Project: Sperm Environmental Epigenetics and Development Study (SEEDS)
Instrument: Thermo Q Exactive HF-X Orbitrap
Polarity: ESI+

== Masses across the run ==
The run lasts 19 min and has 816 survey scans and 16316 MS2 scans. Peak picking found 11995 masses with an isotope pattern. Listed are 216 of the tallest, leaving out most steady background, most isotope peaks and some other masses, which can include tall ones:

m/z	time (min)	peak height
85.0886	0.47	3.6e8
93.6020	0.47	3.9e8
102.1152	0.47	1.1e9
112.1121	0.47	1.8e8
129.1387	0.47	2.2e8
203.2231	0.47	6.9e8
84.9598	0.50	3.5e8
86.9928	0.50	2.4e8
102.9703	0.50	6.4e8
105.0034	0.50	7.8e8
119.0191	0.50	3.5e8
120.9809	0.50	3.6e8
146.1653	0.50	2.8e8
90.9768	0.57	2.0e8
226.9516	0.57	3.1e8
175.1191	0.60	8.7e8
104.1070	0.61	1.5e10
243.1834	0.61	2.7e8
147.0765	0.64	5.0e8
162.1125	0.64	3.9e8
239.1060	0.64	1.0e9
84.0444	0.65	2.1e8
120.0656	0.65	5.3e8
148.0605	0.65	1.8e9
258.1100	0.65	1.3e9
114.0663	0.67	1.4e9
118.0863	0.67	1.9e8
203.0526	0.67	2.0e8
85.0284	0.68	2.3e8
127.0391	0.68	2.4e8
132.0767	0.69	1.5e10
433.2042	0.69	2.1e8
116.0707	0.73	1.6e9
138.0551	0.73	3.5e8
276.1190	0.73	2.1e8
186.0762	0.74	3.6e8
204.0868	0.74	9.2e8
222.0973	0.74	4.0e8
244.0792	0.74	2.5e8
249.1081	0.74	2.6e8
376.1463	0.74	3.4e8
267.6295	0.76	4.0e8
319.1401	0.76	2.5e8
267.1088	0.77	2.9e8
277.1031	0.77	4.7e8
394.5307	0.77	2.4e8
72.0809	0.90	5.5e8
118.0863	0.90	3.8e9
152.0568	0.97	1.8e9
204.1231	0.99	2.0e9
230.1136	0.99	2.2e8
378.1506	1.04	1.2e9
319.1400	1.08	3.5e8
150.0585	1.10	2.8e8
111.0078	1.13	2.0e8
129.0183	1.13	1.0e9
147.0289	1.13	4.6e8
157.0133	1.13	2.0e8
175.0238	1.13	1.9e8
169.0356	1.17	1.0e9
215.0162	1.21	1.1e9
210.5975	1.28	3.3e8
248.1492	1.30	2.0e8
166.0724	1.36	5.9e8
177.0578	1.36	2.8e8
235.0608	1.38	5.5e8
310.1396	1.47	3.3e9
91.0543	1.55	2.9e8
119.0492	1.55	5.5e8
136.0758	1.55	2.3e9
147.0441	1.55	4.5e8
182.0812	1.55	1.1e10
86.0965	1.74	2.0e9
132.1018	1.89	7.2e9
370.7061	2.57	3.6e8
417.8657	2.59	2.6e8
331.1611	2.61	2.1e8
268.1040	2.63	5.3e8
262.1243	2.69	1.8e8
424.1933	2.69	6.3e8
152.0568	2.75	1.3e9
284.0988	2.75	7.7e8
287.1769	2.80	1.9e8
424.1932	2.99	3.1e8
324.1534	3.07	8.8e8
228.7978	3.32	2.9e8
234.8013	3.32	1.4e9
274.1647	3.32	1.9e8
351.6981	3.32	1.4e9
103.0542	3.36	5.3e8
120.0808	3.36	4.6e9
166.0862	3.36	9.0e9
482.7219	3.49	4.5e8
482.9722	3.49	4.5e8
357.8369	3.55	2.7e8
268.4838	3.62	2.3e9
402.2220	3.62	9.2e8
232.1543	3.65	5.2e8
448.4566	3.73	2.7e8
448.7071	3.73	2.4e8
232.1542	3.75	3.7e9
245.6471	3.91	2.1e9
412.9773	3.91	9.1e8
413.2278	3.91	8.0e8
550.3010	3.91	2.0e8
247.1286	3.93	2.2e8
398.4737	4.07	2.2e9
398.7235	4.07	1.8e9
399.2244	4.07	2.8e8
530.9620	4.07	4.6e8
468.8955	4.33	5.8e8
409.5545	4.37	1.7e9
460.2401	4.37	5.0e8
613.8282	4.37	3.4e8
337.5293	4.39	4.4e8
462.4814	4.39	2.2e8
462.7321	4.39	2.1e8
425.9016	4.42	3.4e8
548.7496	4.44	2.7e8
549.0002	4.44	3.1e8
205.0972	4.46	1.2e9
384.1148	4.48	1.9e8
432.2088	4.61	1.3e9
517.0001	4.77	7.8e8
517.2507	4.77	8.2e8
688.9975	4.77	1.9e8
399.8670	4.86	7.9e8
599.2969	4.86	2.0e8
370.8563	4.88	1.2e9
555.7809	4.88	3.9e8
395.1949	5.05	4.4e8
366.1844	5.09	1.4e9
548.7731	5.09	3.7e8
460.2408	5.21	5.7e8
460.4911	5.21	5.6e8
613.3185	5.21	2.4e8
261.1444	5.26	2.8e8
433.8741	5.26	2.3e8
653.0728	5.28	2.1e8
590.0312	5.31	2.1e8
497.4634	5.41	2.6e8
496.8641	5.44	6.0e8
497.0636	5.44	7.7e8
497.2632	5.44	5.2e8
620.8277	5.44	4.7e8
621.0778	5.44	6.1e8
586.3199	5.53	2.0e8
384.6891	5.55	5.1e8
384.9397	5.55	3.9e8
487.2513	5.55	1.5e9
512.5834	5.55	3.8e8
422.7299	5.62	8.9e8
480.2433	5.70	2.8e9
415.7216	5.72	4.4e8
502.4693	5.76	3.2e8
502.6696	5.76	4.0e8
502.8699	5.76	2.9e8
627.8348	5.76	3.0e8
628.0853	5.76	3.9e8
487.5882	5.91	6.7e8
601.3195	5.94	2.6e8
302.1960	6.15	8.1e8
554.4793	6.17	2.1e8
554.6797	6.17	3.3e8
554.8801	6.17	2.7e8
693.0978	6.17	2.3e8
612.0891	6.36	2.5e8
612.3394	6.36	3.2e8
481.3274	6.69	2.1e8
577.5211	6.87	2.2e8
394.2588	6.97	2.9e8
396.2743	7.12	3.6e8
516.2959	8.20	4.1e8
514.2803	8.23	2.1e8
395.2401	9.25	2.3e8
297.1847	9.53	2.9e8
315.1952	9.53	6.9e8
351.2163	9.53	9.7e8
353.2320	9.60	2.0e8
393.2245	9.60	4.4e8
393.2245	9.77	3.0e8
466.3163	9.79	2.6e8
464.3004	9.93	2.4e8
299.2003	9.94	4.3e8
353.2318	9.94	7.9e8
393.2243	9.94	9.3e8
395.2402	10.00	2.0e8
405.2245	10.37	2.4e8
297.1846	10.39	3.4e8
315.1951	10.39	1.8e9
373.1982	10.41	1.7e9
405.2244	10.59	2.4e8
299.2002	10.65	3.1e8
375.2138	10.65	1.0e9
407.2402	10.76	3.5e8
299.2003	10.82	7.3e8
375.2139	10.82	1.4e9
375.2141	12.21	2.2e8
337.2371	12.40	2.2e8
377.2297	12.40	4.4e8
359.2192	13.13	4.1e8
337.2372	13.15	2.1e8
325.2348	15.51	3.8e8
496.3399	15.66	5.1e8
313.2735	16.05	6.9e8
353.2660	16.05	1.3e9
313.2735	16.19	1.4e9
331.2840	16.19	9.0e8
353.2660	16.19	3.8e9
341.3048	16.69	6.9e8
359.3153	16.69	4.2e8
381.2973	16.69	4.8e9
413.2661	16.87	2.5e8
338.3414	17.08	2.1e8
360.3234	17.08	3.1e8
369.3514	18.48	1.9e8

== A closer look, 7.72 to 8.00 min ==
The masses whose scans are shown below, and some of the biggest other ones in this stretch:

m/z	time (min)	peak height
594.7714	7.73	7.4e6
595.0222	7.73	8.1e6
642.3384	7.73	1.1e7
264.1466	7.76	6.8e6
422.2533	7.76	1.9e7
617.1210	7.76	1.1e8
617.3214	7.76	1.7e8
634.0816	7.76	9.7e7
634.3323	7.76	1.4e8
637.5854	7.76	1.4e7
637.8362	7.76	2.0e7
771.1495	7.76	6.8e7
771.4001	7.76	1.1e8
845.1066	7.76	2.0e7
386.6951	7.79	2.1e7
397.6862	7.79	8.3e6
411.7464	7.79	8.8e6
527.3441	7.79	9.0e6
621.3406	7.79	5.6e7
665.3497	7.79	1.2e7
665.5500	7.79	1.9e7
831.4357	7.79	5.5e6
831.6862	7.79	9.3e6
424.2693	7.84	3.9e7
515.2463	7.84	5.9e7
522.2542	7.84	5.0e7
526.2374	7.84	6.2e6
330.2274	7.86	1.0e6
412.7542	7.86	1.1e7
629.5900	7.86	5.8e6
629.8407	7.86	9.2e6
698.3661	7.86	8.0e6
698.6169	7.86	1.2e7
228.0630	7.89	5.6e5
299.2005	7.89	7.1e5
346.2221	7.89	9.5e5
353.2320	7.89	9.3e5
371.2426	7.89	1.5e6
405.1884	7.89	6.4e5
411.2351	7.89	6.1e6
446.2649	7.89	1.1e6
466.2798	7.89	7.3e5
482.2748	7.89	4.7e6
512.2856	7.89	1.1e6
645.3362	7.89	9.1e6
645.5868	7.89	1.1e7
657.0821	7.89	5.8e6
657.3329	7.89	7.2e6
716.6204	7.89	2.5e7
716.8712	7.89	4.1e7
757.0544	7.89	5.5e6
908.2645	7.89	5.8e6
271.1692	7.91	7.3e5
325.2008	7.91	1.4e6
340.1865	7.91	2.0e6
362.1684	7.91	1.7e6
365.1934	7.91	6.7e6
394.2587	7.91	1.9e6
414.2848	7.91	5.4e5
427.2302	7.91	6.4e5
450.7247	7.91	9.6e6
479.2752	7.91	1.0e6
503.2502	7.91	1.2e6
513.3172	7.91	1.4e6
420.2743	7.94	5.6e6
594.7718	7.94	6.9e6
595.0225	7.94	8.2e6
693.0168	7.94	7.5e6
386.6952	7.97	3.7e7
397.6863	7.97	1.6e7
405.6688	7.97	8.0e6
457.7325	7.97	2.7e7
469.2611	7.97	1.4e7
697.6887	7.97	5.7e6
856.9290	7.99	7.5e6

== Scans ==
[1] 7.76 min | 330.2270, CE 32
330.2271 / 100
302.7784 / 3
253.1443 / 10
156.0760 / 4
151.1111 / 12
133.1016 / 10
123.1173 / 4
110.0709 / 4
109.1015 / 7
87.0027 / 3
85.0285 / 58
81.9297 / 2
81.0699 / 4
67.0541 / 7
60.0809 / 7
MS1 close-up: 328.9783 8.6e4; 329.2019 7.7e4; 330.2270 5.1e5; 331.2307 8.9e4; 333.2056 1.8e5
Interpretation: Level 3: CAR 10:1;O | C17H31NO5 | [M+H]+. Only the carbons, unsaturation and extra oxygens of the chain are known.
Peak formulas, by exact mass: 330.2271 C17H32NO5+ precursor; 253.1443 C14H21O4+; 151.1111 C10H15O+; 133.1016 C10H13+; 123.1173 C9H15+; 109.1015 C8H13+; 85.0285 C4H5O2+; 81.0699 C6H9+; 67.0541 C5H7+; 60.0809 C3H10N+

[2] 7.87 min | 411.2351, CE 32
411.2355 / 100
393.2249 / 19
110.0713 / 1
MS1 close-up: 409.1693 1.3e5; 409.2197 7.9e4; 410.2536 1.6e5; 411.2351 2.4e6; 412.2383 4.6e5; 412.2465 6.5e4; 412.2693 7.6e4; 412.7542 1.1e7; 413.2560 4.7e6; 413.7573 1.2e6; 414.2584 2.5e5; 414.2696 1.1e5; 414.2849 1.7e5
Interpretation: C20H36NaO7+; most likely C20H36O7 as [M+Na]+. No structure assigned. A better scan would help confirm this. Confidence 0.77.
Peak formulas, by exact mass: 411.2355 C20H36NaO7+ precursor; 393.2249 C20H34NaO6+

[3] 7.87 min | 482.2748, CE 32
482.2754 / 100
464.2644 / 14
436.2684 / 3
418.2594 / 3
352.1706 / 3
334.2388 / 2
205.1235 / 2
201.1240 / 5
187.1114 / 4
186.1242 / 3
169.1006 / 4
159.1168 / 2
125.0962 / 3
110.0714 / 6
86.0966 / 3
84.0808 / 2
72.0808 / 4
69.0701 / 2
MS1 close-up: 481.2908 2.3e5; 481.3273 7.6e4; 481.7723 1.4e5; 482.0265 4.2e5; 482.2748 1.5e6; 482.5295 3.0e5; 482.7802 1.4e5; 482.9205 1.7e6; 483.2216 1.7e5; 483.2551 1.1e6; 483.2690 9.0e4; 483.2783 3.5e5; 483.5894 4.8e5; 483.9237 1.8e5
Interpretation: C25H40NO8+; most likely C25H39NO8 as [M+H]+. No structure assigned. A better scan would help confirm this. Confidence 0.77. The spectrum may be mixed.
Peak formulas, by exact mass: 482.2754 C25H40NO8+ precursor; 464.2644 C25H38NO7+; 436.2684 C24H38NO6+; 418.2594 C24H36NO5+; 334.2388 C20H32NO3+; 187.1114 C13H15O+; 169.1006 C13H13+; 159.1168 C12H15+; 125.0962 C8H13O+; 86.0966 C5H12N+; 84.0808 C5H10N+; 72.0808 C4H10N+; 69.0701 C5H9+

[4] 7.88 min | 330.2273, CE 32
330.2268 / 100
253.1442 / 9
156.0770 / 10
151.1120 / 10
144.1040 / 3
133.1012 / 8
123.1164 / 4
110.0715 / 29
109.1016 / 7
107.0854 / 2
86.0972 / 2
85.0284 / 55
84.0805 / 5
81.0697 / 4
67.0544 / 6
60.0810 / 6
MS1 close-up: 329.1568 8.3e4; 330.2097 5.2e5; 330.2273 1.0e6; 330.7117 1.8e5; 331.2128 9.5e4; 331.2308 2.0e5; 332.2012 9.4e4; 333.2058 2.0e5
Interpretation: CAR 10:1;O, C17H31NO5, [M+H]+; acylcarnitine by its class-specific fragments.
Peak formulas, by exact mass: 330.2268 C17H32NO5+ precursor; 253.1442 C14H21O4+; 151.1120 C10H15O+; 133.1012 C10H13+; 123.1164 C9H15+; 109.1016 C8H13+; 86.0972 C5H12N+; 85.0284 C4H5O2+; 84.0805 C5H10N+; 81.0697 C6H9+; 67.0544 C5H7+; 60.0810 C3H10N+

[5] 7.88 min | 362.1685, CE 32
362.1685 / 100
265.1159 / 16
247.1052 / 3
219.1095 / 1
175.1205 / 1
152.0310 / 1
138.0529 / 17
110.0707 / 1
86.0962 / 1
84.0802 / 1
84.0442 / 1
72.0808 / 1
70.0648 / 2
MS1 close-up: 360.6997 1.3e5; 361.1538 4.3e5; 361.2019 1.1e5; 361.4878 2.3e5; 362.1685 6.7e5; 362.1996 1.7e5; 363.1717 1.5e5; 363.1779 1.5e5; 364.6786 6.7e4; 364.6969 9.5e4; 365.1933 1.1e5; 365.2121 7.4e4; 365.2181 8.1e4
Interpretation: C16H25N3NaO5+; most likely C16H25N3O5 as [M+Na]+. No structure assigned. Confidence 0.98.
Structure candidates for C16H25N3O5 [M+Na]+, most likely first: CCC(C)C(NC(=O)C1CCC(=O)N1)C(=O)N1CCCC1C(=O)O 0.29; CC(C)CC(NC(=O)C1CCC(=O)N1)C(=O)N1CCCC1C(=O)O 0.26; something else 0.45
Peak formulas, by exact mass: 362.1685 C16H25N3NaO5+ precursor; 265.1159 C11H18N2NaO4+; 247.1052 C11H16N2NaO3+; 138.0529 C5H9NNaO2+; 86.0962 C5H12N+; 84.0442 C4H6NO+; 72.0808 C4H10N+; 70.0648 C4H8N+

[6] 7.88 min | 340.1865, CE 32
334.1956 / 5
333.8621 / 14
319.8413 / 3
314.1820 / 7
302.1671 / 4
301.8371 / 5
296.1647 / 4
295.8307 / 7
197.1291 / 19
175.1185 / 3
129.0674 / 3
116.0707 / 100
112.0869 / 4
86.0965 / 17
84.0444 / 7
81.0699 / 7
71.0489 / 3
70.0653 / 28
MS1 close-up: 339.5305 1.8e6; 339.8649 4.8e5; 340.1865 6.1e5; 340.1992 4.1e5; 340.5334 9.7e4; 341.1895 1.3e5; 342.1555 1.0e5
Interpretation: Elutes with scan 5, and the two masses fit one molecule, C16H25N3O5, as [M+Na]+ there and [M+H]+ here. [M+H]+ of C16H25N3O5; a weak lead is CCC(C)C(NC(=O)C1CCC(=O)N1)C(=O)N1CCCC1C(=O)O or something close to it. Confidence 0.56. The spectrum may be mixed.
Peak formulas, by exact mass: 197.1291 C10H17N2O2+; 116.0707 C5H10NO2+; 112.0869 C5H10N3+; 86.0965 C5H12N+; 84.0444 C4H6NO+; 81.0699 C6H9+; 70.0653 C4H8N+

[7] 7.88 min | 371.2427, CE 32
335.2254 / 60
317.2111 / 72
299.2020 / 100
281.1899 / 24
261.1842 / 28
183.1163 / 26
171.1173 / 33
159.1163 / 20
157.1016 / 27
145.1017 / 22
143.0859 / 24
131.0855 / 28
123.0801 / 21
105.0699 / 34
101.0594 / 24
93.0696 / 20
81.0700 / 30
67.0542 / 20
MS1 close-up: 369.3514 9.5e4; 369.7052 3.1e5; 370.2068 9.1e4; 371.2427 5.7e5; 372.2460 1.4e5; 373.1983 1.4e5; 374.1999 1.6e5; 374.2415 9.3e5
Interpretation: [M+H]+ of C20H34O6; a weak lead is 15(R),19(R)-hydroxy Prostaglandin F2-alpha, CC(O)CCCC(O)C=CC1C(O)CC(O)C1CC=CCCCC(=O)O or something close to it. Confidence 0.55.
Peak formulas, by exact mass: 317.2111 C20H29O3+; 299.2020 C20H27O2+; 281.1899 C20H25O+; 261.1842 C17H25O2+; 183.1163 C14H15+; 171.1173 C13H15+; 159.1163 C12H15+; 157.1016 C12H13+; 145.1017 C11H13+; 143.0859 C11H11+; 131.0855 C10H11+; 123.0801 C8H11O+; 105.0699 C8H9+; 101.0594 C5H9O2+; 93.0696 C7H9+; 81.0700 C6H9+; 67.0542 C5H7+

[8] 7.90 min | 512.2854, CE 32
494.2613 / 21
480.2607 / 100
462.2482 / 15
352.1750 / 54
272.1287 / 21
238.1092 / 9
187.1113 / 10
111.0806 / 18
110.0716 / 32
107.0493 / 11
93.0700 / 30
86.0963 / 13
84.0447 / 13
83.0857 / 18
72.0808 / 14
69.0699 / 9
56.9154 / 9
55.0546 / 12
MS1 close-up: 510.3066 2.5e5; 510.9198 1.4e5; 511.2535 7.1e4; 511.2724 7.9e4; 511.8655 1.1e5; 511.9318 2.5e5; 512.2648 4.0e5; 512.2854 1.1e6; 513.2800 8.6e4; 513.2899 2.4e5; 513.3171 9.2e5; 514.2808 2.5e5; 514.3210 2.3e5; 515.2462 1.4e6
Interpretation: Mass differences fit CH4O to 480.2607. Fragments with one fitting formula: 111.0806 C7H11O+, 110.0716 C5H8N3+, 107.0493 C7H7O+, 93.0700 C7H9+, 86.0963 C5H12N+, 84.0447 C4H6NO+, 83.0857 C6H11+, 72.0808 C4H10N+, 69.0699 C5H9+, 55.0546 C4H7+. Often a marker: 110.0716 (histidine immonium); isomers are possible. No confident formula. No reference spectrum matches.

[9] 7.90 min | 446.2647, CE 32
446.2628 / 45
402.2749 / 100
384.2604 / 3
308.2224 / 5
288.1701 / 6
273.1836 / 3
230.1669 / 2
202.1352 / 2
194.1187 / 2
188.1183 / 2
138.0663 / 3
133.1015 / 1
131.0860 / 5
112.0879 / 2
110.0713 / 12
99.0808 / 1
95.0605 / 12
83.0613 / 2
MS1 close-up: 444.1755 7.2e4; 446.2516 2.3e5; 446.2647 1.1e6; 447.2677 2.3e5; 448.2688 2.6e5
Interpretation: Tentative composition C24H36N3O5+. Confidence 0.58.
Peak formulas, by exact mass: 446.2628 C24H36N3O5+ precursor; 402.2749 C23H36N3O3+; 308.2224 C18H30NO3+; 288.1701 C16H22N3O2+; 131.0860 C10H11+; 110.0713 C5H8N3+; 95.0605 C5H7N2+

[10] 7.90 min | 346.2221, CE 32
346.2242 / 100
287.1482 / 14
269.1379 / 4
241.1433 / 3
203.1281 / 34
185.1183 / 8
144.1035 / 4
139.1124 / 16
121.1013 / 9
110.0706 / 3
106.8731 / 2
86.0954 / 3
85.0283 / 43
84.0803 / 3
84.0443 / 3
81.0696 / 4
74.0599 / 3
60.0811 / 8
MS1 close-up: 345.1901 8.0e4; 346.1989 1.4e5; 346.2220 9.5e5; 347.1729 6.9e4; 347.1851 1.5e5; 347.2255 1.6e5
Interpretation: Lipid: CAR 10:1;O2 (C17H31NO6, [M+H]+).
Peak formulas, by exact mass: 346.2242 C17H32NO6+ precursor; 287.1482 C14H23O6+; 269.1379 C14H21O5+; 241.1433 C13H21O4+; 203.1281 C10H19O4+; 185.1183 C10H17O3+; 139.1124 C9H15O+; 121.1013 C9H13+; 85.0283 C4H5O2+; 84.0803 C5H10N+; 84.0443 C4H6NO+; 81.0696 C6H9+; 74.0599 C3H8NO+; 60.0811 C3H10N+

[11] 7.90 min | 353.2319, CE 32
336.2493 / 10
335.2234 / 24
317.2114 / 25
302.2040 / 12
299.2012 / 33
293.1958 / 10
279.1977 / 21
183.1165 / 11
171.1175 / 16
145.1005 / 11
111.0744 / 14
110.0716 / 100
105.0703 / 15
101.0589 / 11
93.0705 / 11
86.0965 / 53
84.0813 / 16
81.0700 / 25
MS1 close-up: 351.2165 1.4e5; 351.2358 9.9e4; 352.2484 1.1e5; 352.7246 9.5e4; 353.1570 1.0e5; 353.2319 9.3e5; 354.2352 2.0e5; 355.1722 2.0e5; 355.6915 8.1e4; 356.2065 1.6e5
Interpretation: Mass differences fit 2 H2O to 317.2114, 3 H2O to 299.2012. Fragments with one fitting formula: 171.1175 C13H15+, 110.0716 C5H8N3+, 105.0703 C8H9+, 93.0705 C7H9+, 86.0965 C5H12N+, 84.0813 C5H10N+, 81.0700 C6H9+. Often a marker: 110.0716 (histidine immonium), 86.0965 (leucine or isoleucine immonium), 84.0813 (lysine or pipecolate immonium); isomers are possible. No confident formula. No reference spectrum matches.

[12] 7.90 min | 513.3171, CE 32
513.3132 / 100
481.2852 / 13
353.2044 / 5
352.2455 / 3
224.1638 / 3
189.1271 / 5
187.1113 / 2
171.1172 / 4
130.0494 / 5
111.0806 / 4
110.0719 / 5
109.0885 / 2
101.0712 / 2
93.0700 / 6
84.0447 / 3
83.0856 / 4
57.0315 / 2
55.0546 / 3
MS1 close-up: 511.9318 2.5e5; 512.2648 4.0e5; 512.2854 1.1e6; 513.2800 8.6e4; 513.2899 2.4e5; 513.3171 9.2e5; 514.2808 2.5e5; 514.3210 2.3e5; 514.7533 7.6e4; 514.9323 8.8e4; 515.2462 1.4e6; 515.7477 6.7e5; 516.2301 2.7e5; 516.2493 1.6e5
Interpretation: Fragments with one fitting formula: 171.1172 C13H15+, 130.0494 C5H8NO3+, 111.0806 C7H11O+, 101.0712 C4H9N2O+, 93.0700 C7H9+, 84.0447 C4H6NO+, 83.0856 C6H11+, 55.0546 C4H7+. Often a marker: 84.0447 (glutamate or glutamine fragment); isomers are possible. No confident formula. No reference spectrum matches.

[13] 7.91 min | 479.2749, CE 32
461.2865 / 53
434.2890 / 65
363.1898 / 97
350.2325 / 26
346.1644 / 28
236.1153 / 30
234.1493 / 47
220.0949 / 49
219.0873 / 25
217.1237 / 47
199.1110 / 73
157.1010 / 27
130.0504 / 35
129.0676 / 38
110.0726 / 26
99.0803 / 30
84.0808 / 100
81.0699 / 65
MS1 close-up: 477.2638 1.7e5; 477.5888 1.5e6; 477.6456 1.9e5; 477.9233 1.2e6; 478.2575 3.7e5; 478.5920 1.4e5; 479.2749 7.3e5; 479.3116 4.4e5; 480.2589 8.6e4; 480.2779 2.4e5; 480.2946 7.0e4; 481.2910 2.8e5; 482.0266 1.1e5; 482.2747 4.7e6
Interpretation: Tentative composition C25H39N2O7+. This ion alone may not settle the call. Confidence 0.72.
Peak formulas, by exact mass: 350.2325 C20H32NO4+; 346.1644 C19H24NO5+; 236.1153 C12H16N2O3+•; 234.1493 C14H20NO2+; 219.0873 C9H15O6+; 199.1110 C14H15O+; 157.1010 C12H13+; 130.0504 C5H8NO3+; 99.0803 C6H11O+; 84.0808 C5H10N+; 81.0699 C6H9+

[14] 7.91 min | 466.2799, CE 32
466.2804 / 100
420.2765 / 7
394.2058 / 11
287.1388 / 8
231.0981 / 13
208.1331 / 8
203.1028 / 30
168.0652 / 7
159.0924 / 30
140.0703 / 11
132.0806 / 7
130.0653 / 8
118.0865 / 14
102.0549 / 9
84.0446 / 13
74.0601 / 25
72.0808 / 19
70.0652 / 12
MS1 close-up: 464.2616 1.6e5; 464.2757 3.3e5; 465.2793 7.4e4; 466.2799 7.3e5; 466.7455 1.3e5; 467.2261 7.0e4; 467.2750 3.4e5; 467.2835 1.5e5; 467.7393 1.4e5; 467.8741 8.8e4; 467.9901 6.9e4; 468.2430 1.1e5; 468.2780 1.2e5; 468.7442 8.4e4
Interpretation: Tentative composition C25H40NO7+. This ion alone may not settle the call. Confidence 0.62.
Peak formulas, by exact mass: 466.2804 C25H40NO7+ precursor; 208.1331 C12H18NO2+; 168.0652 C8H10NO3+; 140.0703 C7H10NO2+; 132.0806 C9H10N+; 130.0653 C9H8N+; 118.0865 C5H12NO2+; 102.0549 C4H8NO2+; 84.0446 C4H6NO+; 74.0601 C3H8NO+; 72.0808 C4H10N+; 70.0652 C4H8N+

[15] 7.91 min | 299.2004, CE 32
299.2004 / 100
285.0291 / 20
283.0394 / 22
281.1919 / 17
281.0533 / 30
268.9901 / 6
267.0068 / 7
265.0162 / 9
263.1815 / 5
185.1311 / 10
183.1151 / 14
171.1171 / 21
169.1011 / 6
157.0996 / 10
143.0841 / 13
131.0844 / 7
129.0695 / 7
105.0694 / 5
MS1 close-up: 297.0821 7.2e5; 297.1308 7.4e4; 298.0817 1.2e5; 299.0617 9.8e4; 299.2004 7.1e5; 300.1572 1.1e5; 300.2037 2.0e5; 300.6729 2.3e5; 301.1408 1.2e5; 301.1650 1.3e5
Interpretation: The ion is C20H27O2+. A better scan would help confirm this.

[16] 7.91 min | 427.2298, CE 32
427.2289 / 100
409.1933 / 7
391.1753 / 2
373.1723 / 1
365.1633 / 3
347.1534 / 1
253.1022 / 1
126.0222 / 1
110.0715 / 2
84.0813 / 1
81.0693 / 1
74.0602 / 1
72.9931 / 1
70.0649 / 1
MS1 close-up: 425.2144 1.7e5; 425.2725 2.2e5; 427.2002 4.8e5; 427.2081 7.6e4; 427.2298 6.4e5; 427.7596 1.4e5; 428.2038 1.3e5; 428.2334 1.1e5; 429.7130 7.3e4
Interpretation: Fragments with one fitting formula: 110.0715 C5H8N3+, 84.0813 C5H10N+, 81.0693 C6H9+, 74.0602 C3H8NO+, 70.0649 C4H8N+. Often a marker: 110.0715 (histidine immonium), 84.0813 (lysine or pipecolate immonium); isomers are possible. No confident formula. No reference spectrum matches. The spectrum may be mixed.

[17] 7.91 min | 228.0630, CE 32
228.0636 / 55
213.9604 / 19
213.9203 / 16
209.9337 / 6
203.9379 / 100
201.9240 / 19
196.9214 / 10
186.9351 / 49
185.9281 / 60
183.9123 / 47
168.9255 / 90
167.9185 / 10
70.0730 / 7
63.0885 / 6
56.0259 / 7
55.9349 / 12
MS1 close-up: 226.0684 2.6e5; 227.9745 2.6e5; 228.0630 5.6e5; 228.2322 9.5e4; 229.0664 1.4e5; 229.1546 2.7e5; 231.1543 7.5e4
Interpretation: Reads as inorganic or metal-containing ion. Confidence 0.80.

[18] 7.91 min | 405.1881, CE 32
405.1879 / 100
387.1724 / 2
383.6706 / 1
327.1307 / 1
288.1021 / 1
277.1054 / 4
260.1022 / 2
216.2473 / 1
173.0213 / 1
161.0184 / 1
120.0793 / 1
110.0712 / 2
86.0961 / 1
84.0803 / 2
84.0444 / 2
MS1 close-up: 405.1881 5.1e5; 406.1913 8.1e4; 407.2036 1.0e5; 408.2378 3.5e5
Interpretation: Fragments with one fitting formula: 110.0712 C5H8N3+, 86.0961 C5H12N+, 84.0803 C5H10N+, 84.0444 C4H6NO+. Often a marker: 110.0712 (histidine immonium), 86.0961 (leucine or isoleucine immonium), 84.0803 (lysine or pipecolate immonium); isomers are possible. No confident formula. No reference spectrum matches.

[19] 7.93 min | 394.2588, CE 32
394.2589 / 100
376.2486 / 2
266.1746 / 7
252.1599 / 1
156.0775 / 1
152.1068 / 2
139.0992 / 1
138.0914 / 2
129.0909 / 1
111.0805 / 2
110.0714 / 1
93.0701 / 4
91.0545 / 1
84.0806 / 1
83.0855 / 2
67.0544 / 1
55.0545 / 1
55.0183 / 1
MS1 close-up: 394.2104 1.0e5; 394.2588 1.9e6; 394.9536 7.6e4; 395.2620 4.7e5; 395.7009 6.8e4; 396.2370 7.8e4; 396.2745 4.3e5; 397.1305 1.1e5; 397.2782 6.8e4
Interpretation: The ion is C22H36NO5+. Confidence 0.98.
Peak formulas, by exact mass: 394.2589 C22H36NO5+ precursor; 376.2486 C22H34NO4+; 266.1746 C15H24NO3+; 252.1599 C14H22NO3+; 152.1068 C9H14NO+; 138.0914 C8H12NO+; 129.0909 C7H13O2+; 111.0805 C7H11O+; 93.0701 C7H9+; 91.0545 C7H7+; 84.0806 C5H10N+; 83.0855 C6H11+; 67.0544 C5H7+; 55.0545 C4H7+; 55.0183 C3H3O+

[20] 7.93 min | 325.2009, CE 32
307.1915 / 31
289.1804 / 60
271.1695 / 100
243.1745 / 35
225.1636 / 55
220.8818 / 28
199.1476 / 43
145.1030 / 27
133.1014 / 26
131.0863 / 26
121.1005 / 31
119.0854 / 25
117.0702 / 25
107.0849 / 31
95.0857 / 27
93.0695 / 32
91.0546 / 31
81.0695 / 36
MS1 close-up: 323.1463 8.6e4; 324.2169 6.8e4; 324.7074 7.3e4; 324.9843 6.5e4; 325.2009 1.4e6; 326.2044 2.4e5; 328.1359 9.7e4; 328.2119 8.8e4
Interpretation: Best formula C18H28O5 as [M+H]+; not identified further.
Peak formulas, by exact mass: 307.1915 C18H27O4+; 289.1804 C18H25O3+; 271.1695 C18H23O2+; 243.1745 C17H23O+; 225.1636 C17H21+; 199.1476 C15H19+; 133.1014 C10H13+; 131.0863 C10H11+; 121.1005 C9H13+; 119.0854 C9H11+; 117.0702 C9H9+; 107.0849 C8H11+; 95.0857 C7H11+; 93.0695 C7H9+; 91.0546 C7H7+; 81.0695 C6H9+

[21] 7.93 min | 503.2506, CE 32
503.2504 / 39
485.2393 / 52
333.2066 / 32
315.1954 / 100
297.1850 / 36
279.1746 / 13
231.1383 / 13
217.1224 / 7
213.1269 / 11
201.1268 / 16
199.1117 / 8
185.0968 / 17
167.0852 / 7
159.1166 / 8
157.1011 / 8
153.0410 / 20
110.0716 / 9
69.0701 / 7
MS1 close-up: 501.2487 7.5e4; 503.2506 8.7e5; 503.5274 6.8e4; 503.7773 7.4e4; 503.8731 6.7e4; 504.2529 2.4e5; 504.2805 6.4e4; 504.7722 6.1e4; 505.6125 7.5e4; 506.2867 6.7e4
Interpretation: Mass differences fit H2O to 485.2393. Fragments with one fitting formula: 159.1166 C12H15+, 157.1011 C12H13+, 110.0716 C5H8N3+, 69.0701 C5H9+. Tentative formulas, best first: C25H35N4O7+ 0.44. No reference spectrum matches.

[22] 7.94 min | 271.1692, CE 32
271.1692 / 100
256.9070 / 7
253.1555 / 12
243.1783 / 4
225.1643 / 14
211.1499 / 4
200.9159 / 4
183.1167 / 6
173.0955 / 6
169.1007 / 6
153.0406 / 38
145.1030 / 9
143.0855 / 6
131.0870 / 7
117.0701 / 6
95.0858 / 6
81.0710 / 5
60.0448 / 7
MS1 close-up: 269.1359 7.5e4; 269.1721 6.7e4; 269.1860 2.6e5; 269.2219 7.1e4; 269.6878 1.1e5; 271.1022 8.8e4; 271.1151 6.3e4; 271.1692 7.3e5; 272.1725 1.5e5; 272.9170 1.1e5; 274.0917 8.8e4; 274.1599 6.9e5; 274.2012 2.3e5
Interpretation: Comes out with scan 20, which has this ion among its fragments, so it may be a piece broken off in the ion source. Going by this scan only: Tentative composition C18H23O2+.

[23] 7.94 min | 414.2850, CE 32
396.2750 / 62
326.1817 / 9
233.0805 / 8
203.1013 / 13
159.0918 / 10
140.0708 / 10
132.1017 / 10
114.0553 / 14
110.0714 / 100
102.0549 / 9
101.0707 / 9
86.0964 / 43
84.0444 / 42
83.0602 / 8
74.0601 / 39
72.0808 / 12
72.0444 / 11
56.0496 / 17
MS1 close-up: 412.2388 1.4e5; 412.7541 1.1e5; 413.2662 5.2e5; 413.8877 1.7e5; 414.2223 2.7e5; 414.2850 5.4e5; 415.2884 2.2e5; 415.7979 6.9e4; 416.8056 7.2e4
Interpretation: Tentative composition C22H40NO6+. The call may need more than this one scan. Confidence 0.68.
Peak formulas, by exact mass: 396.2750 C22H38NO5+

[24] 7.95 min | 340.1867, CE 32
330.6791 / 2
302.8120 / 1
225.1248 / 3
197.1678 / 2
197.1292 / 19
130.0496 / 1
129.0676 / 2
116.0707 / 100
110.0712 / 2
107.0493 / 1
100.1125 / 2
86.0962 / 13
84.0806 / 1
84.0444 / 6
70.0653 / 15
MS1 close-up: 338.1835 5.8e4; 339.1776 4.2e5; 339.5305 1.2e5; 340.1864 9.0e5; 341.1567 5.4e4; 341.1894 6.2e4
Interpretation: Comes out with scan 5, and the two masses fit one molecule, C16H25N3O5, as [M+Na]+ there and [M+H]+ here. So this ion is probably C16H26N3O5+.
Peak formulas, by exact mass: 197.1292 C10H17N2O2+; 116.0707 C5H10NO2+; 86.0962 C5H12N+; 84.0444 C4H6NO+; 70.0653 C4H8N+

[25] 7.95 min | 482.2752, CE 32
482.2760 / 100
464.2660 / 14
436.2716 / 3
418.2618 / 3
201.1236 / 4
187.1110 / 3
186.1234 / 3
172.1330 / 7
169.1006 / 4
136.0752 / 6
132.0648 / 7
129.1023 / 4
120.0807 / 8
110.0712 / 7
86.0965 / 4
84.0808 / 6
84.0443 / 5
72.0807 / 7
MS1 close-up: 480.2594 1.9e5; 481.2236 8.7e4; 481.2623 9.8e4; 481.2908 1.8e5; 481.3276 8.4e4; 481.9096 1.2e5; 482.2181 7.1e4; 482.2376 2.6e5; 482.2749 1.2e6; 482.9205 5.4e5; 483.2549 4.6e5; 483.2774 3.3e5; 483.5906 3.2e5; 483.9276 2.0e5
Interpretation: Mass differences fit H2O to 464.2660. Fragments with one fitting formula: 172.1330 C9H18NO2+, 129.1023 C6H13N2O+, 120.0807 C8H10N+, 110.0712 C5H8N3+, 86.0965 C5H12N+, 84.0808 C5H10N+, 84.0443 C4H6NO+, 72.0807 C4H10N+. Often a marker: 120.0807 (phenylalanine immonium), 110.0712 (histidine immonium), 86.0965 (leucine or isoleucine immonium); isomers are possible. Tentative formulas, best first: C26H36N5O4+ 0.13. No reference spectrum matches.

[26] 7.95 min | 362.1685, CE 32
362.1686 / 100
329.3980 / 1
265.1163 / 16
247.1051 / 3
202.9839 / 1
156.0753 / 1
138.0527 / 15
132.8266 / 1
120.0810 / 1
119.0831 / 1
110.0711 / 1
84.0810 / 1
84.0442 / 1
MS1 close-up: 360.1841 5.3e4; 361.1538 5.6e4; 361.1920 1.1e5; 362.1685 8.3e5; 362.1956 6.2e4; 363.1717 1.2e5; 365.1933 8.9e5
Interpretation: Elutes with scan 6, and together they fit one molecule, C16H25N3O5, as [M+H]+ there and [M+Na]+ here. So this ion is probably C16H25N3NaO5+.
Structure candidates for C16H25N3O5 [M+Na]+, most likely first: CCC(C)C(NC(=O)C1CCC(=O)N1)C(=O)N1CCCC1C(=O)O 0.29; CC(C)CC(NC(=O)C1CCC(=O)N1)C(=O)N1CCCC1C(=O)O 0.26; something else 0.45
Peak formulas, by exact mass: 362.1686 C16H25N3NaO5+ precursor; 265.1163 C11H18N2NaO4+; 247.1051 C11H16N2NaO3+; 156.0753 C4H11N3NaO2+; 138.0527 C5H9NNaO2+; 120.0810 C8H10N+; 110.0711 C5H8N3+; 84.0810 C5H10N+; 84.0442 C4H6NO+

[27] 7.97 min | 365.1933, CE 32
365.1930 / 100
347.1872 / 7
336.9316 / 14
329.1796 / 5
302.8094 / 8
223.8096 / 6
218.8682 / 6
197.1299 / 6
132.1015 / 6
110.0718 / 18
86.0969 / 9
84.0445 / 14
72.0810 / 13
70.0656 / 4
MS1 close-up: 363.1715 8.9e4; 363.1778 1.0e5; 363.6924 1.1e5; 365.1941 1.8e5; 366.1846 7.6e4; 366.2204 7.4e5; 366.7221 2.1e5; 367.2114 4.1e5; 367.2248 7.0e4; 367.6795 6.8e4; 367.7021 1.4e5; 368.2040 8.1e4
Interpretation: Fragments with one fitting formula: 110.0718 C5H8N3+, 86.0969 C5H12N+, 84.0445 C4H6NO+, 72.0810 C4H10N+, 70.0656 C4H8N+. Often a marker: 110.0718 (histidine immonium), 86.0969 (leucine or isoleucine immonium), 84.0445 (glutamate or glutamine fragment); isomers are possible. No confident formula. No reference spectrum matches.

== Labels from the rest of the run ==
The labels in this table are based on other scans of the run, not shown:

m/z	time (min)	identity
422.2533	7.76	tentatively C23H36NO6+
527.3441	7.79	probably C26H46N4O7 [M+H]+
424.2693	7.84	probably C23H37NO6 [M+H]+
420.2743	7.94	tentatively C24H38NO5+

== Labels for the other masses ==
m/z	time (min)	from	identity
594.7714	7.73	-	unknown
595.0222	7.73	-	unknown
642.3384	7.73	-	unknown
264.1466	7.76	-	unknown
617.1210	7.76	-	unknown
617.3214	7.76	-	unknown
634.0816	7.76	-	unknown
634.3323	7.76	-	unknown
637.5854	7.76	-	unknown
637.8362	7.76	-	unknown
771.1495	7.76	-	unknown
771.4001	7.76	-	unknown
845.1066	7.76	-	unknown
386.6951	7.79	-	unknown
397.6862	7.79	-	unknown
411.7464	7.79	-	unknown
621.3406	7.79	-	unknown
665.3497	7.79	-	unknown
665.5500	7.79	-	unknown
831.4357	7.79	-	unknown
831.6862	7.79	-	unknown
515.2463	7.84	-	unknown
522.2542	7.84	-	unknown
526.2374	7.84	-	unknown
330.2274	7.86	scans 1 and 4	CAR 10:1;O, C17H31NO5 [M+H]+
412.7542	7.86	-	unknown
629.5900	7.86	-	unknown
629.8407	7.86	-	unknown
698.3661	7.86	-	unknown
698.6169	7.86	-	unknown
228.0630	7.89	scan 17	probably an inorganic or metal-containing ion
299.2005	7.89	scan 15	probably C20H27O2+
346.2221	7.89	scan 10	CAR 10:1;O2, C17H31NO6 [M+H]+
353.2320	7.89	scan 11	unknown
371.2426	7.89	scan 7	tentatively 15(R),19(R)-hydroxy Prostaglandin F2-alpha or an isomer, C20H34O6 [M+H]+
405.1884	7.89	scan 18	unknown
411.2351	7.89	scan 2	probably C20H36O7 [M+Na]+
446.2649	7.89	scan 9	tentatively C24H36N3O5+
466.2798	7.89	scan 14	tentatively C25H40NO7+
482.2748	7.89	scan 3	probably C25H39NO8 [M+H]+ (the spectrum may be mixed)
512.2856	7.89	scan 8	unknown
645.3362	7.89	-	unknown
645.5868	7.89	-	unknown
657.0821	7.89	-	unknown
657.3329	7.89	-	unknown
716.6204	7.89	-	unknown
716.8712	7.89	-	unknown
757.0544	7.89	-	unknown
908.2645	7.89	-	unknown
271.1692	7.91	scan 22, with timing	C18H23O2+, probably an in-source fragment of the molecule that gives 325.2008 (C18H28O5)
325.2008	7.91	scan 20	probably C18H28O5 [M+H]+
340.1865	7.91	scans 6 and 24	tentatively CCC(C)C(NC(=O)C1CCC(=O)N1)C(=O)N1CCCC1C(=O)O or an isomer, C16H25N3O5 [M+H]+ (the spectrum may be mixed)
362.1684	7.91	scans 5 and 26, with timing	probably [M+Na]+ of the molecule that gives 340.1865 (tentatively CCC(C)C(NC(=O)C1CCC(=O)N1)C(=O)N1CCCC1C(=O)O or an isomer)
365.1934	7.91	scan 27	unknown
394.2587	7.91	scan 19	C22H36NO5+
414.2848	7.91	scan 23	tentatively C22H40NO6+
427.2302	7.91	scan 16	unknown
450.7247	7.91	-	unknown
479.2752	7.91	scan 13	tentatively C25H39N2O7+
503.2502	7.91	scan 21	unknown
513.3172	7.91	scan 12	unknown
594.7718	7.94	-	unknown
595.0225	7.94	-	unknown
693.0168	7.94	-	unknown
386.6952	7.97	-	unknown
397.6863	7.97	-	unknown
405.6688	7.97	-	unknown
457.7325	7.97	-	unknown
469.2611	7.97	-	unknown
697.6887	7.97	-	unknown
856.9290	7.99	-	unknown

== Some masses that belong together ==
- At 7.91 min, 2 masses probably come from one molecule, tentatively CCC(C)C(NC(=O)C1CCC(=O)N1)C(=O)N1CCCC1C(=O)O or an isomer (C16H25N3O5): 340.1865 [M+H]+ and 362.1684 [M+Na]+.
- At 7.91 min, 2 masses probably come from one molecule, C18H28O5: 325.2008 [M+H]+ and 271.1692 fragment.